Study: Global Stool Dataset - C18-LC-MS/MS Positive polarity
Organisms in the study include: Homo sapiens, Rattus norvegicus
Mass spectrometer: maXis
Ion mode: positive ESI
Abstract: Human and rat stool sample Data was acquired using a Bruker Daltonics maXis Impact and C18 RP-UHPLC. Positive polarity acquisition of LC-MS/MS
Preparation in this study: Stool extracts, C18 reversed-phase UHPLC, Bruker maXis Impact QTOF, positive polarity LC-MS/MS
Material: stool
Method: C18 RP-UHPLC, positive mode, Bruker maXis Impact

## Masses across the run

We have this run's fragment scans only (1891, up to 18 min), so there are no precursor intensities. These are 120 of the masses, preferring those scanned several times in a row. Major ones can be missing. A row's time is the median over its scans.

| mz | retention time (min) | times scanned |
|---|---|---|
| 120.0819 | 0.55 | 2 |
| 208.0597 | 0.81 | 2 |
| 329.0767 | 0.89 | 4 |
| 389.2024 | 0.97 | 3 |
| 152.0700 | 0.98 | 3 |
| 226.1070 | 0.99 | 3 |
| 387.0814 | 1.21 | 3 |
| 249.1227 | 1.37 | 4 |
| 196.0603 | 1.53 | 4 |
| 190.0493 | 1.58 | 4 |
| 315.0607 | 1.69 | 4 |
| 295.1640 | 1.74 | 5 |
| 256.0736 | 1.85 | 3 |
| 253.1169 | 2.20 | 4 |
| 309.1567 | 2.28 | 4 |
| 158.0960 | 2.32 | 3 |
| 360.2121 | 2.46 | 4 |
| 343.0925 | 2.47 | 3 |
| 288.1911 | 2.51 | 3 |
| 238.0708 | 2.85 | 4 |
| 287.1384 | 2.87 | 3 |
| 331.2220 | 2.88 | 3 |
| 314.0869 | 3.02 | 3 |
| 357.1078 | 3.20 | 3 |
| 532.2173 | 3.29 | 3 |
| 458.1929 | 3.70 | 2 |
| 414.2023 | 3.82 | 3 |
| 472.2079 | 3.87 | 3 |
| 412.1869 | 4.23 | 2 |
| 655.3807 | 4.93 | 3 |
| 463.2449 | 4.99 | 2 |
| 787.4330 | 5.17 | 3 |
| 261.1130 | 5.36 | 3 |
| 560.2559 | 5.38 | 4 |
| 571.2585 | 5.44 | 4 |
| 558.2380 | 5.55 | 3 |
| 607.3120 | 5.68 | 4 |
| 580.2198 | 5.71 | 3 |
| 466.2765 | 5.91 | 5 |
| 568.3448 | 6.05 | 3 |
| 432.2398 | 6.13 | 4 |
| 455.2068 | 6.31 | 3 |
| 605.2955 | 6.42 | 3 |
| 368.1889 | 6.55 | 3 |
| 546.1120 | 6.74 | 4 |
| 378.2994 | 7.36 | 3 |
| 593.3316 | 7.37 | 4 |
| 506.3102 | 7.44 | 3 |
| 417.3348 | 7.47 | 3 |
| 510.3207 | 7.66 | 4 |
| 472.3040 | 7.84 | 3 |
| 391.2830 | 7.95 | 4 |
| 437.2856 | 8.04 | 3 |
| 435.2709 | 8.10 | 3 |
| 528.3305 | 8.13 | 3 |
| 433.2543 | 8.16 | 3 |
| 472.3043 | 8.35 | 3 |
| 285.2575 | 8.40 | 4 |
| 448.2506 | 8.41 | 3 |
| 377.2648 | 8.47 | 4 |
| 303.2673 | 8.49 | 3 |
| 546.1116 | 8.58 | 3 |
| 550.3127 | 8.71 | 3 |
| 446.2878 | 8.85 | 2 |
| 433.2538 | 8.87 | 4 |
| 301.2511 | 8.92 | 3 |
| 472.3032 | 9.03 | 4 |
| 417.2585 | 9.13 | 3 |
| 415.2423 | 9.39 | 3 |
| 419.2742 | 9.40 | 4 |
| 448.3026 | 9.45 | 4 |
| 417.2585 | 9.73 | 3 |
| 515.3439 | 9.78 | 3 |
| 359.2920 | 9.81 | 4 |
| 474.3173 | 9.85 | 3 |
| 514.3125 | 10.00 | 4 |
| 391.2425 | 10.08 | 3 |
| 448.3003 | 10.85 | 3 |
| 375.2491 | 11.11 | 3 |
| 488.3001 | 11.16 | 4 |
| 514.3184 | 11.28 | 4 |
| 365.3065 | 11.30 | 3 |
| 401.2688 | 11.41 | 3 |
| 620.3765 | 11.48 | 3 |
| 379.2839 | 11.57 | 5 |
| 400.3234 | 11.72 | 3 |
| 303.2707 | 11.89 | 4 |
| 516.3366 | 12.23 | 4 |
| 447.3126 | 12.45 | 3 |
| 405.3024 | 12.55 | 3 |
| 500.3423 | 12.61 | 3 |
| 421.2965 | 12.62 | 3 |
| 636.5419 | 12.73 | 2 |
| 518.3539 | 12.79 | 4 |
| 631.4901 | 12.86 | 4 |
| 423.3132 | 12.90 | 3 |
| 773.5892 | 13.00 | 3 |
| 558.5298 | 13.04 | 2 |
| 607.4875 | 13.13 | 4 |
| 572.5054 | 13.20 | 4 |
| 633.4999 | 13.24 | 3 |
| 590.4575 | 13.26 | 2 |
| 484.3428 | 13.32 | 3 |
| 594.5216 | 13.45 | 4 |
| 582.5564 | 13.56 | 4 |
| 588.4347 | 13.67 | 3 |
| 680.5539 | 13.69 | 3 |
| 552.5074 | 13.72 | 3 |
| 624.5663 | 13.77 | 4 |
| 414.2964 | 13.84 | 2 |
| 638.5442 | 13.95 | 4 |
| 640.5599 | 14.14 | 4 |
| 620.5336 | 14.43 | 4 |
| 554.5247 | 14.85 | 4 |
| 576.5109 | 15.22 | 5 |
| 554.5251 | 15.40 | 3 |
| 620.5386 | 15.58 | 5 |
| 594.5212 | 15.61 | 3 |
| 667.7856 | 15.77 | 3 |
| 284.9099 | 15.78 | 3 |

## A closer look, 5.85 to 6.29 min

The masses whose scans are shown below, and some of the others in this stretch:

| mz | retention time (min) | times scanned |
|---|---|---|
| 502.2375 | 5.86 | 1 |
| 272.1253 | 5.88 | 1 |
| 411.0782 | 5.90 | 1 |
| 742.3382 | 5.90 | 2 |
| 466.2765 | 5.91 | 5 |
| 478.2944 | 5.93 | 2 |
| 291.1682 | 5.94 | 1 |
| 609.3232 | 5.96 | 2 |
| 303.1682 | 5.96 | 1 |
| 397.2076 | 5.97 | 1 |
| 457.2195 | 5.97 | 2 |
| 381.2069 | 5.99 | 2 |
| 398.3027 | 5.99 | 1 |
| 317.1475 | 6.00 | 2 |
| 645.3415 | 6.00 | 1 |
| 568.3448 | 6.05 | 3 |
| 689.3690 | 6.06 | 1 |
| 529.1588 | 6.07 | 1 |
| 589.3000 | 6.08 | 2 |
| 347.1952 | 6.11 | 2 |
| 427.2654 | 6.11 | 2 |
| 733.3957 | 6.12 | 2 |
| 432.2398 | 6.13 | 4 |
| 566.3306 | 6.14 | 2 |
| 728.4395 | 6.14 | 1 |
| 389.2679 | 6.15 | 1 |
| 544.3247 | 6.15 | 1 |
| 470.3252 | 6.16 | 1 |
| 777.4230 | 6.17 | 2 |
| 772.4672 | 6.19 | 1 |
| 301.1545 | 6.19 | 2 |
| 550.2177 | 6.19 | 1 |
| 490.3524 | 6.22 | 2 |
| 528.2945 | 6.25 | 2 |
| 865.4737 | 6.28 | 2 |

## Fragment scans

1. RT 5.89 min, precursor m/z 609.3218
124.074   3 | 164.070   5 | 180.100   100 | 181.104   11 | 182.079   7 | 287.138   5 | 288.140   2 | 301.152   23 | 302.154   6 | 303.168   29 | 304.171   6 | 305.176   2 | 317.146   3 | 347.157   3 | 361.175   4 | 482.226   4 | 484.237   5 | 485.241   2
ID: Likely formula C33H44N4O7 ([M+H]+, ion C33H45N4O7+). (p = 0.84). Class: Tetrapyrroles and derivatives.
Assigned peaks: 361.175 C19H25N2O5+; 303.168 C17H23N2O3+; 301.152 C17H21N2O3+; 287.138 C16H19N2O3+; 180.100 C10H14NO2+; 164.070 C9H10NO2+

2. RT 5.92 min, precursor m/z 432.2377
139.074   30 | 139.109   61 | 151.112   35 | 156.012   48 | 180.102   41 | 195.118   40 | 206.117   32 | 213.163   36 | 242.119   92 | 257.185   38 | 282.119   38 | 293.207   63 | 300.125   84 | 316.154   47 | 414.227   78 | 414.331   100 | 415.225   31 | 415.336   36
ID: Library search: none. No confident formula. Losses from the precursor: H2O to 414.227.

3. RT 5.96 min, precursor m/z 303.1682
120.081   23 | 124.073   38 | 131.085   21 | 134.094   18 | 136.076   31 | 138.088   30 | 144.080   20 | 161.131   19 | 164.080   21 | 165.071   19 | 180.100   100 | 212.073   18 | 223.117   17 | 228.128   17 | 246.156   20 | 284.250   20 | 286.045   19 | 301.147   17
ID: Tentative composition C17H23N2O3+. A better scan would help confirm this. Much of the strong signal is not assigned to this ion.

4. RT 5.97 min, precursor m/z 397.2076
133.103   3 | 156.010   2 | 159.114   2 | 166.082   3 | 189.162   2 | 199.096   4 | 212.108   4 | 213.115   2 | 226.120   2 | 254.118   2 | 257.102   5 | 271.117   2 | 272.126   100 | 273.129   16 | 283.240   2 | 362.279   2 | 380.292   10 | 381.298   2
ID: Tentative composition C18H29N4O6+. This spectrum alone may not be enough to confirm it. (p = 0.63).
Assigned peaks: 272.126 C16H18NO3+; 257.102 C12H17O6+
Possible structures for C18H28N4O6 [M+H]+ (probability): CCC(C)C(NC(=O)C1CCC(=O)N1)C(=O)NCC(=O)N1CCCC1C(=O)O (in silico) 0.10; CC(C)CC(NC(=O)C1CCC(=O)N1)C(=O)NCC(=O)N1CCCC1C(=O)O 0.03; other 0.87

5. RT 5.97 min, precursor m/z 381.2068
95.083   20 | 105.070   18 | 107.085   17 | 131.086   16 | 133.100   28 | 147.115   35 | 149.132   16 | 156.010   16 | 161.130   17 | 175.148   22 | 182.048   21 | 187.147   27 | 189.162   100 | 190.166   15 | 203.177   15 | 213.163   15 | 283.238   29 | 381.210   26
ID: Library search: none. No confident formula. Low-mass fragments fit 149.132 C11H17+, 133.100 C10H13+, 131.086 C10H11+, 107.085 C8H11+, 105.070 C8H9+.

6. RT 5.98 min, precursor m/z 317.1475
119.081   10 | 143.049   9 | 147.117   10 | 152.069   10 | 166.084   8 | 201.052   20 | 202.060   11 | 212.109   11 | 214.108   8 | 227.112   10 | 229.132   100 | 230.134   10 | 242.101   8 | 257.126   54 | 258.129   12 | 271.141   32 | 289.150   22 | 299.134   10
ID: Tentative composition C17H21N2O4+. A better scan would help confirm this. (p = 0.66).
Assigned peaks: 257.126 C15H17N2O2+ (C2H4O2 lost); 229.132 C14H17N2O+ (C3H4O3 lost); 214.108 C10H16NO4+; 202.060 C12H10O3+•; 147.117 C11H15+; 143.049 C10H7O+; 119.081 C4H11N2O2+

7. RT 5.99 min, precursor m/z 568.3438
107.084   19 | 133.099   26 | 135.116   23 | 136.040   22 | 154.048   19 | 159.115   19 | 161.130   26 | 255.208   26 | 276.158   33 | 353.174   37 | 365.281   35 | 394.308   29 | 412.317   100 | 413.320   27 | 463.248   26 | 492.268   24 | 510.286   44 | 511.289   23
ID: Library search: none. No confident formula. Low-mass fragments fit 135.116 C10H15+.

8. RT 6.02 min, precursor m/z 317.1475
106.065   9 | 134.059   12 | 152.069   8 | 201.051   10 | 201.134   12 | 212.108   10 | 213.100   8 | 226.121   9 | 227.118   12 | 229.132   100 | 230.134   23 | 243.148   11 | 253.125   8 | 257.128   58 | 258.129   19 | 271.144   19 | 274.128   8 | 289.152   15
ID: Likely formula C17H20N2O4 ([M+H]+, ion C17H21N2O4+). (p = 0.92).
Assigned peaks: 289.152 C16H21N2O3+ (CO lost); 271.144 C16H19N2O2+ (CH2O2 lost); 257.128 C15H17N2O2+ (C2H4O2 lost); 243.148 C15H19N2O+ (C2H2O3 lost); 229.132 C14H17N2O+ (C3H4O3 lost); 227.118 C14H15N2O+ (C3H6O3 lost); 226.121 C15H16NO+ (C2H5NO3 lost); 213.100 C13H13N2O+; 152.069 C8H10NO2+; 134.059 C8H8NO+; 106.065 C7H8N+

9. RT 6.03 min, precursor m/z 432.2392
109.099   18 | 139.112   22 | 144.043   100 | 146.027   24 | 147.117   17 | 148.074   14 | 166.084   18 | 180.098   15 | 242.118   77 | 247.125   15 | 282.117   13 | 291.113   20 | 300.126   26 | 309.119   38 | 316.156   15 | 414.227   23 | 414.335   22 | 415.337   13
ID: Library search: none. No confident formula. Losses from the precursor: H2O to 414.227. Low-mass fragments fit 147.117 C11H15+, 139.112 C9H15O+.

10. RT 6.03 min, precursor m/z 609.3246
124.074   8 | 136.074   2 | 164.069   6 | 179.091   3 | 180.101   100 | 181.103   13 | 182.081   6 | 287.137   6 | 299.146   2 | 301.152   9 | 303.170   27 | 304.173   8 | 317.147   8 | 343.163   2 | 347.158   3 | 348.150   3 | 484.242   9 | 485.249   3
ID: Likely formula C33H44N4O7 ([M+H]+, ion C33H45N4O7+). (p = 0.84). Class: Tetrapyrroles and derivatives.
Assigned peaks: 484.242 C26H34N3O6+; 317.147 C17H21N2O4+; 303.170 C17H23N2O3+; 301.152 C17H21N2O3+; 287.137 C16H19N2O3+; 182.081 C9H12NO3+; 180.101 C10H14NO2+; 124.074 C7H10NO+

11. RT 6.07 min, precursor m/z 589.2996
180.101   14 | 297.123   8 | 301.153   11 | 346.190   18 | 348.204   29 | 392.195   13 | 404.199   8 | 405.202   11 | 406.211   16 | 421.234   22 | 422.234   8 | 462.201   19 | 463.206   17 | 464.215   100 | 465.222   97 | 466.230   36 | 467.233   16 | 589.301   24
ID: Likely formula C33H40N4O6 ([M+H]+, ion C33H41N4O6+). (p = 0.84). Class: Tetrapyrroles and derivatives.
Assigned peaks: 589.301 C33H41N4O6+ (precursor); 466.230 C26H32N3O5+; 465.222 C28H33O6+; 464.215 C26H30N3O5+; 463.206 C28H31O6+; 462.201 C26H28N3O5+; 406.211 C24H28N3O3+; 392.195 C23H26N3O3+; 348.204 C22H26N3O+; 346.190 C22H24N3O+; 301.153 C17H21N2O3+; 297.123 C17H17N2O3+; 180.101 C10H14NO2+
Possible structures for C33H40N4O6 [M+H]+ (probability): CC=C1C(=CC2=NC(=Cc3[nH]c(CC4NC(=O)C(CC)=C4C)c(C)c3CCC(=O)O)C(CCC(=O)O)=C2C)NC(=O)C1C (in silico) 0.13; other 0.87

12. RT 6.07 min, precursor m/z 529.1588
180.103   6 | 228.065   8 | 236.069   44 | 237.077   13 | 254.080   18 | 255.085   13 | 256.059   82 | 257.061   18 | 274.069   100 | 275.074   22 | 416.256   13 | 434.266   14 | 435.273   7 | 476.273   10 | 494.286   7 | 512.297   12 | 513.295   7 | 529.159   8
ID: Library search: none. Ranked ion formulas (unconfirmed): C29H25N2O8+, score 0.30.

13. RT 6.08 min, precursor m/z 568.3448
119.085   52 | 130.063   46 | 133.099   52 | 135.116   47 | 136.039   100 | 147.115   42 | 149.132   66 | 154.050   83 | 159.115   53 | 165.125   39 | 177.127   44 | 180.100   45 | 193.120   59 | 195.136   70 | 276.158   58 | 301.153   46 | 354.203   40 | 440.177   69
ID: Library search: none. Ranked ion formulas (unconfirmed): C28H51NNaO9+, score 0.12. Low-mass fragments fit 159.115 C12H15+, 154.050 C7H8NO3+, 149.132 C11H17+, 135.116 C10H15+, 119.085 C9H11+.

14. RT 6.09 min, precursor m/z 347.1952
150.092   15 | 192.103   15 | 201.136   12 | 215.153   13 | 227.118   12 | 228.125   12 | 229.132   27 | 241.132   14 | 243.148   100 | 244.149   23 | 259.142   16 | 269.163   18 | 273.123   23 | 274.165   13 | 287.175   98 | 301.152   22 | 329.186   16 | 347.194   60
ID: Likely formula C19H26N2O4 ([M+H]+, ion C19H27N2O4+). (p = 0.94).
Assigned peaks: 347.194 C19H27N2O4+ (precursor); 329.186 C19H25N2O3+ (H2O lost); 301.152 C17H21N2O3+ (C2H6O lost); 287.175 C17H23N2O2+ (C2H4O2 lost); 274.165 C16H22N2O2+•; 273.123 C15H17N2O3+ (C4H10O lost); 269.163 C17H21N2O+ (C2H6O3 lost); 259.142 C15H19N2O2+ (C4H8O2 lost); 243.148 C15H19N2O+; 241.132 C15H17N2O+; 229.132 C14H17N2O+; 228.125 C14H16N2O+•; 227.118 C14H15N2O+; 215.153 C14H19N2+

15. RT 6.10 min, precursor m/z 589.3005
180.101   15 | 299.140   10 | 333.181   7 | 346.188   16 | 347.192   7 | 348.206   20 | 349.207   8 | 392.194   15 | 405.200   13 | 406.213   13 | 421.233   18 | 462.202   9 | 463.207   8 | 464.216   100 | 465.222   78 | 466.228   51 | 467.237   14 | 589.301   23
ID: Likely formula C33H40N4O6 ([M+H]+, ion C33H41N4O6+). (p = 0.85).
Assigned peaks: 589.301 C33H41N4O6+ (precursor); 467.237 C26H33N3O5+•; 465.222 C28H33O6+; 464.216 C26H30N3O5+; 463.207 C28H31O6+; 405.200 C21H29N2O6+; 392.194 C23H26N3O3+; 348.206 C22H26N3O+; 346.188 C22H24N3O+; 180.101 C10H14NO2+
Possible structures for C33H40N4O6 [M+H]+ (probability): CC=C1C(=CC2=NC(=Cc3[nH]c(CC4NC(=O)C(CC)=C4C)c(C)c3CCC(=O)O)C(CCC(=O)O)=C2C)NC(=O)C1C (in silico) 0.13; other 0.87

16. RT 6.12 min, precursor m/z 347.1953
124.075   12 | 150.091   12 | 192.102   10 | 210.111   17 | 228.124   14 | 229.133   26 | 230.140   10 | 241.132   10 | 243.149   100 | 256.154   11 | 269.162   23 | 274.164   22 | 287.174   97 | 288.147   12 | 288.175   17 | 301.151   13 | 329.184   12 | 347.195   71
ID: Likely formula C19H26N2O4 ([M+H]+, ion C19H27N2O4+). (p = 0.95).
Assigned peaks: 347.195 C19H27N2O4+ (precursor); 329.184 C19H25N2O3+ (H2O lost); 288.147 C16H20N2O3+•; 287.174 C17H23N2O2+ (C2H4O2 lost); 269.162 C17H21N2O+ (C2H6O3 lost); 256.154 C13H22NO4+ (C6H5N lost); 243.149 C15H19N2O+; 241.132 C15H17N2O+; 230.140 C14H18N2O+•; 229.133 C14H17N2O+; 228.124 C14H16N2O+•; 210.111 C11H16NO3+; 150.091 C9H12NO+; 124.075 C7H10NO+

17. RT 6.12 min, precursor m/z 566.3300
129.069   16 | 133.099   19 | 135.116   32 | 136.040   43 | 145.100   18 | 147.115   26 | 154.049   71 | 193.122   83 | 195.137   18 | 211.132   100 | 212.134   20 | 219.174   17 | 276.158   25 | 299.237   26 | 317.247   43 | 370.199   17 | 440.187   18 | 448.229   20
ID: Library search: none. No confident formula. Low-mass fragments fit 145.100 C11H13+, 135.116 C10H15+, 129.069 C10H9+.

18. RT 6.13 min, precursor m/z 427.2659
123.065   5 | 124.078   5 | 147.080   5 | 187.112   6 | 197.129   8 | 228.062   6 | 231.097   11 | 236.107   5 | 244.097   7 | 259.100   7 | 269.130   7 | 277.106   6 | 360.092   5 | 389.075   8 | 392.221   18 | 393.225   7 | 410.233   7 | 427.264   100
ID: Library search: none. No confident formula.

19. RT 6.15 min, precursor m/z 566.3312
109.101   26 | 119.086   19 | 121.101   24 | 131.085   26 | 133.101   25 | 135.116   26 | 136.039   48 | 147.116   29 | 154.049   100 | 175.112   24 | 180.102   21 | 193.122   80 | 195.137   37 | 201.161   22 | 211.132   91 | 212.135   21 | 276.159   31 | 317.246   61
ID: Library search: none. No confident formula. Low-mass fragments fit 147.116 C11H15+, 135.116 C10H15+, 133.101 C10H13+, 131.085 C10H11+, 121.101 C9H13+, 119.086 C9H11+, 109.101 C8H13+.

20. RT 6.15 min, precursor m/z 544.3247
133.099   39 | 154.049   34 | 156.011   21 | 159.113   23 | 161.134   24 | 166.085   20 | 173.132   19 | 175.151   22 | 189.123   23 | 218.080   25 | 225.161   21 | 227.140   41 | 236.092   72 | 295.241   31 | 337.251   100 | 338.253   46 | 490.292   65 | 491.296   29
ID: Likely formula C31H45NO7 ([M+H]+, ion C31H46NO7+). (p = 0.93). Class: Steroids and steroid derivatives.
Assigned peaks: 490.292 C31H40NO4+ (3 H2O lost); 337.251 C24H33O+; 295.241 C22H31+; 236.092 C12H14NO4+; 218.080 C12H12NO3+; 173.132 C13H17+; 166.085 C9H12NO2+; 154.049 C7H8NO3+
Possible structures for C31H45NO7 [M+H]+ (probability): CC(CCC(=O)Nc1ccc(O)c(C(=O)O)c1)C1CCC2C3C(O)CC4CC(O)CCC4(C)C3CC(O)C12C (in silico) 0.19; other 0.81

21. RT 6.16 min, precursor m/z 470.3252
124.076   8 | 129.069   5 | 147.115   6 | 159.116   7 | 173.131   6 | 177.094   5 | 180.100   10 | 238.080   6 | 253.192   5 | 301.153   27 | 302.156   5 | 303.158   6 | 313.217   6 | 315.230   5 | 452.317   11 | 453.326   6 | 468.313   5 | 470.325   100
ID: Tentative composition C29H44NO4+. This ion alone may not settle the call.

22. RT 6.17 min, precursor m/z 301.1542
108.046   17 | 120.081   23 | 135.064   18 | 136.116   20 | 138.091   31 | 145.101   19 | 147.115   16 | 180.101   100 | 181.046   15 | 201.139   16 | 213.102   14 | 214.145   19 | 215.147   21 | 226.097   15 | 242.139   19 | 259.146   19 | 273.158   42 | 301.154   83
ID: Tentative composition C17H21N2O3+. (p = 0.69).
Assigned peaks: 301.154 C17H21N2O3+ (precursor); 273.158 C16H21N2O2+ (CO lost); 242.139 C15H18N2O+•; 226.097 C15H14O2+•; 214.145 C14H18N2+•; 213.102 C13H13N2O+ (C4H8O2 lost); 180.101 C10H14NO2+; 147.115 C11H15+; 145.101 C11H13+; 138.091 C8H12NO+; 120.081 C8H10N+

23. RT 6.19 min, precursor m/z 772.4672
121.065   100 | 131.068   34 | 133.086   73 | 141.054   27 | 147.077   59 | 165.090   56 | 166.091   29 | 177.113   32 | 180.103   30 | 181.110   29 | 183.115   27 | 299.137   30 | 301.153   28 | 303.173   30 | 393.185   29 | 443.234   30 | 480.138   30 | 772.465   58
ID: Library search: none. No confident formula. Low-mass fragments fit 141.054 C7H9O3+, 133.086 C6H13O3+, 121.065 C8H9O+. Commonly read as 133.086 (polyethylene glycol unit), though other structures fit.

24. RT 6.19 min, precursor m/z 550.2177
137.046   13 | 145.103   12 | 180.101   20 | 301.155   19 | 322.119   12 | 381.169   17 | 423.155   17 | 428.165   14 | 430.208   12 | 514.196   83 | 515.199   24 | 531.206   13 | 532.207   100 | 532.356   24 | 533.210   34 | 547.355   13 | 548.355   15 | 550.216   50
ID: Tentative composition C29H32N3O8+. (p = 0.61).
Assigned peaks: 550.216 C29H32N3O8+ (precursor); 532.207 C29H30N3O7+ (H2O lost); 514.196 C29H28N3O6+ (2 H2O lost); 430.208 C26H28N3O3+; 381.169 C23H25O5+; 301.155 C17H21N2O3+; 180.101 C10H14NO2+; 137.046 C7H7NO2+•

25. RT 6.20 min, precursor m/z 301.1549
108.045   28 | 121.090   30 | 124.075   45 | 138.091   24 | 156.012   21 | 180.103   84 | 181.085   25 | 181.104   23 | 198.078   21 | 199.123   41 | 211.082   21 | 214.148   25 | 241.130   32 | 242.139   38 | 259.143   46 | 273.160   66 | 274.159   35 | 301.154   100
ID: Tentative composition C17H21N2O3+.

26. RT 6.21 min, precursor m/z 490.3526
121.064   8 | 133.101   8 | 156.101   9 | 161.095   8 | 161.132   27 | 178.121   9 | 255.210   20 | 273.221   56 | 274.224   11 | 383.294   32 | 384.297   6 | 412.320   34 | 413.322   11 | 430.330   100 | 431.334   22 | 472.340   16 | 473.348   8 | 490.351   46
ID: The ion is C29H48NO5+. (p = 1.00). Class: Steroids and steroid derivatives.
Assigned peaks: 490.351 C29H48NO5+ (precursor); 472.340 C29H46NO4+ (H2O lost); 430.330 C27H44NO3+ (C2H4O2 lost); 412.320 C27H42NO2+ (C2H6O3 lost); 383.294 C26H39O2+; 273.221 C19H29O+; 255.210 C19H27+; 178.121 C11H16NO+; 161.132 C12H17+; 161.095 C11H13O+; 156.101 C8H14NO2+; 133.101 C10H13+; 121.064 C8H9O+

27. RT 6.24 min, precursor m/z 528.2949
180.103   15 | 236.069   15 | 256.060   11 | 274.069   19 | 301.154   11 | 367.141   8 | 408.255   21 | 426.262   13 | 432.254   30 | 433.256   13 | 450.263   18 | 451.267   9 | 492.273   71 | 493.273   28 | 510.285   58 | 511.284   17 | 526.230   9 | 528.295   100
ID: Tentative composition C30H42NO7+. (p = 0.78).
Assigned peaks: 528.295 C30H42NO7+ (precursor); 510.285 C30H40NO6+ (H2O lost); 492.273 C30H38NO5+ (2 H2O lost); 450.263 C28H36NO4+ (C2H6O3 lost); 432.254 C28H34NO3+; 426.262 C26H36NO4+; 367.141 C21H21NO5+•; 274.069 C14H12NO5+; 256.060 C14H10NO4+; 236.069 C15H10NO2+

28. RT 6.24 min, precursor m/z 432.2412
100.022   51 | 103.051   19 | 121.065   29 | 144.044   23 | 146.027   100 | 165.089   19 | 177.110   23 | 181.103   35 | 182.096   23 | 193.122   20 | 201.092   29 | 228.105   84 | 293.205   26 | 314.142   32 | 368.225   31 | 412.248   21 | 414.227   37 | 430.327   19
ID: Tentative composition C21H38NO6S+. This spectrum alone may not be enough to confirm it. (p = 0.57).
Assigned peaks: 414.227 C21H36NO5S+ (H2O lost); 368.225 C20H34NO3S+ (CH2O2 + H2O lost); 314.142 C15H24NO4S+; 228.105 C11H18NO2S+; 201.092 C10H17O2S+; 193.122 C12H17O2+; 182.096 C13H12N+; 181.103 C11H17S+; 165.089 C10H13O2+; 146.027 C5H8NO2S+; 144.044 C9H6NO+; 121.065 C8H9O+; 100.022 C4H6NS+

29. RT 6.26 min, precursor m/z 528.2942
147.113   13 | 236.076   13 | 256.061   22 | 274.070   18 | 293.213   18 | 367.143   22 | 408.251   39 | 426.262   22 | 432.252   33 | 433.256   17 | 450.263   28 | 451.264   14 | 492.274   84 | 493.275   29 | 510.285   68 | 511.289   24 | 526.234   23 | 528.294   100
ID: Tentative composition C30H42NO7+. (p = 0.83).
Assigned peaks: 528.294 C30H42NO7+ (precursor); 510.285 C30H40NO6+ (H2O lost); 492.274 C30H38NO5+ (2 H2O lost); 450.263 C28H36NO4+ (C2H6O3 lost); 433.256 C25H37O6+ (C5H5NO lost); 432.252 C28H34NO3+; 426.262 C26H36NO4+; 408.251 C26H34NO3+; 293.213 C21H27N+•; 274.070 C14H12NO5+; 236.076 C8H14NO7+

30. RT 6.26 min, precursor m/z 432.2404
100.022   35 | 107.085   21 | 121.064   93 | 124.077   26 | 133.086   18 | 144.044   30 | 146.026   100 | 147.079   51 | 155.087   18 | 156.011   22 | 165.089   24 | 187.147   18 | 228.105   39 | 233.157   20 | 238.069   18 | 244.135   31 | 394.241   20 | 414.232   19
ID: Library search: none. Ranked ion formulas (unconfirmed): C21H38NO6S+, score 0.57. Top candidate: [M+H]+ of C21H37NO6S. If C21H38NO6S+: fragment formulas: 244.135 C12H22NO2S+, 233.157 C12H25O2S+, 228.105 C11H18NO2S+, 187.147 C14H19+, 165.089 C10H13O2+, 156.011 C6H6NO2S+, 155.087 C9H15S+, 147.079 C10H11O+, 146.026 C5H8NO2S+, 144.044 C9H6NO+, 121.064 C8H9O+, 107.085 C8H11+, 100.022 C4H6NS+.

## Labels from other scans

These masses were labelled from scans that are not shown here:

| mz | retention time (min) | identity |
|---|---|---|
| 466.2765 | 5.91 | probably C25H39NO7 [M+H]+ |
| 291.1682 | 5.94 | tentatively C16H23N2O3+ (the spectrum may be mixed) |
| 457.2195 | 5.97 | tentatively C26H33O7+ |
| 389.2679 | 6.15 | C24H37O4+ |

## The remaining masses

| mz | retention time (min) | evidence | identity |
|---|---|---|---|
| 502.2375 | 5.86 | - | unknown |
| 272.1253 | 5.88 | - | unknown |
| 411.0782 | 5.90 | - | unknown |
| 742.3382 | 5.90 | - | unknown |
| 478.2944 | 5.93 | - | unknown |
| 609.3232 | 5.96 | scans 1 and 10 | probably C33H44N4O7 [M+H]+ |
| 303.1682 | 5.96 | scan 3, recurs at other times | tentatively C17H23N2O3+ (the spectrum may be mixed) (perhaps background, or a peak's tail) |
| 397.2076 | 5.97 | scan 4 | tentatively C18H29N4O6+ |
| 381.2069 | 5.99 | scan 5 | unknown |
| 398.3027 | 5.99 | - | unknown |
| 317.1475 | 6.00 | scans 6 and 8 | probably C17H20N2O4 [M+H]+ |
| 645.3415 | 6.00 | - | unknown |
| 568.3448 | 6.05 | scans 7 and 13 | unknown |
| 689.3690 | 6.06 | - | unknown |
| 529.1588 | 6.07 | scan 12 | unknown |
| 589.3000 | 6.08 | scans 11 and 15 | probably C33H40N4O6 [M+H]+ |
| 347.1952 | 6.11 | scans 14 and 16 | probably C19H26N2O4 [M+H]+ |
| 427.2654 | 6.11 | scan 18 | unknown |
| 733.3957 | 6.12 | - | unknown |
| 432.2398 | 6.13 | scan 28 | tentatively C21H38NO6S+ |
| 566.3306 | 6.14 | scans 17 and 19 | unknown |
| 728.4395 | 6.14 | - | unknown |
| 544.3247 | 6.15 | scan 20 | probably C31H45NO7 [M+H]+ |
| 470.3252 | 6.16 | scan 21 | tentatively C29H44NO4+ |
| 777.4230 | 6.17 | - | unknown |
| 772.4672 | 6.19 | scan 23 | unknown |
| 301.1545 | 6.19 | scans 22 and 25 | tentatively C17H21N2O3+ |
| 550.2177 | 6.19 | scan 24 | tentatively C29H32N3O8+ |
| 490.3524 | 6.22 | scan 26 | C29H48NO5+ |
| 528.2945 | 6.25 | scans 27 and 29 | tentatively C30H42NO7+ |
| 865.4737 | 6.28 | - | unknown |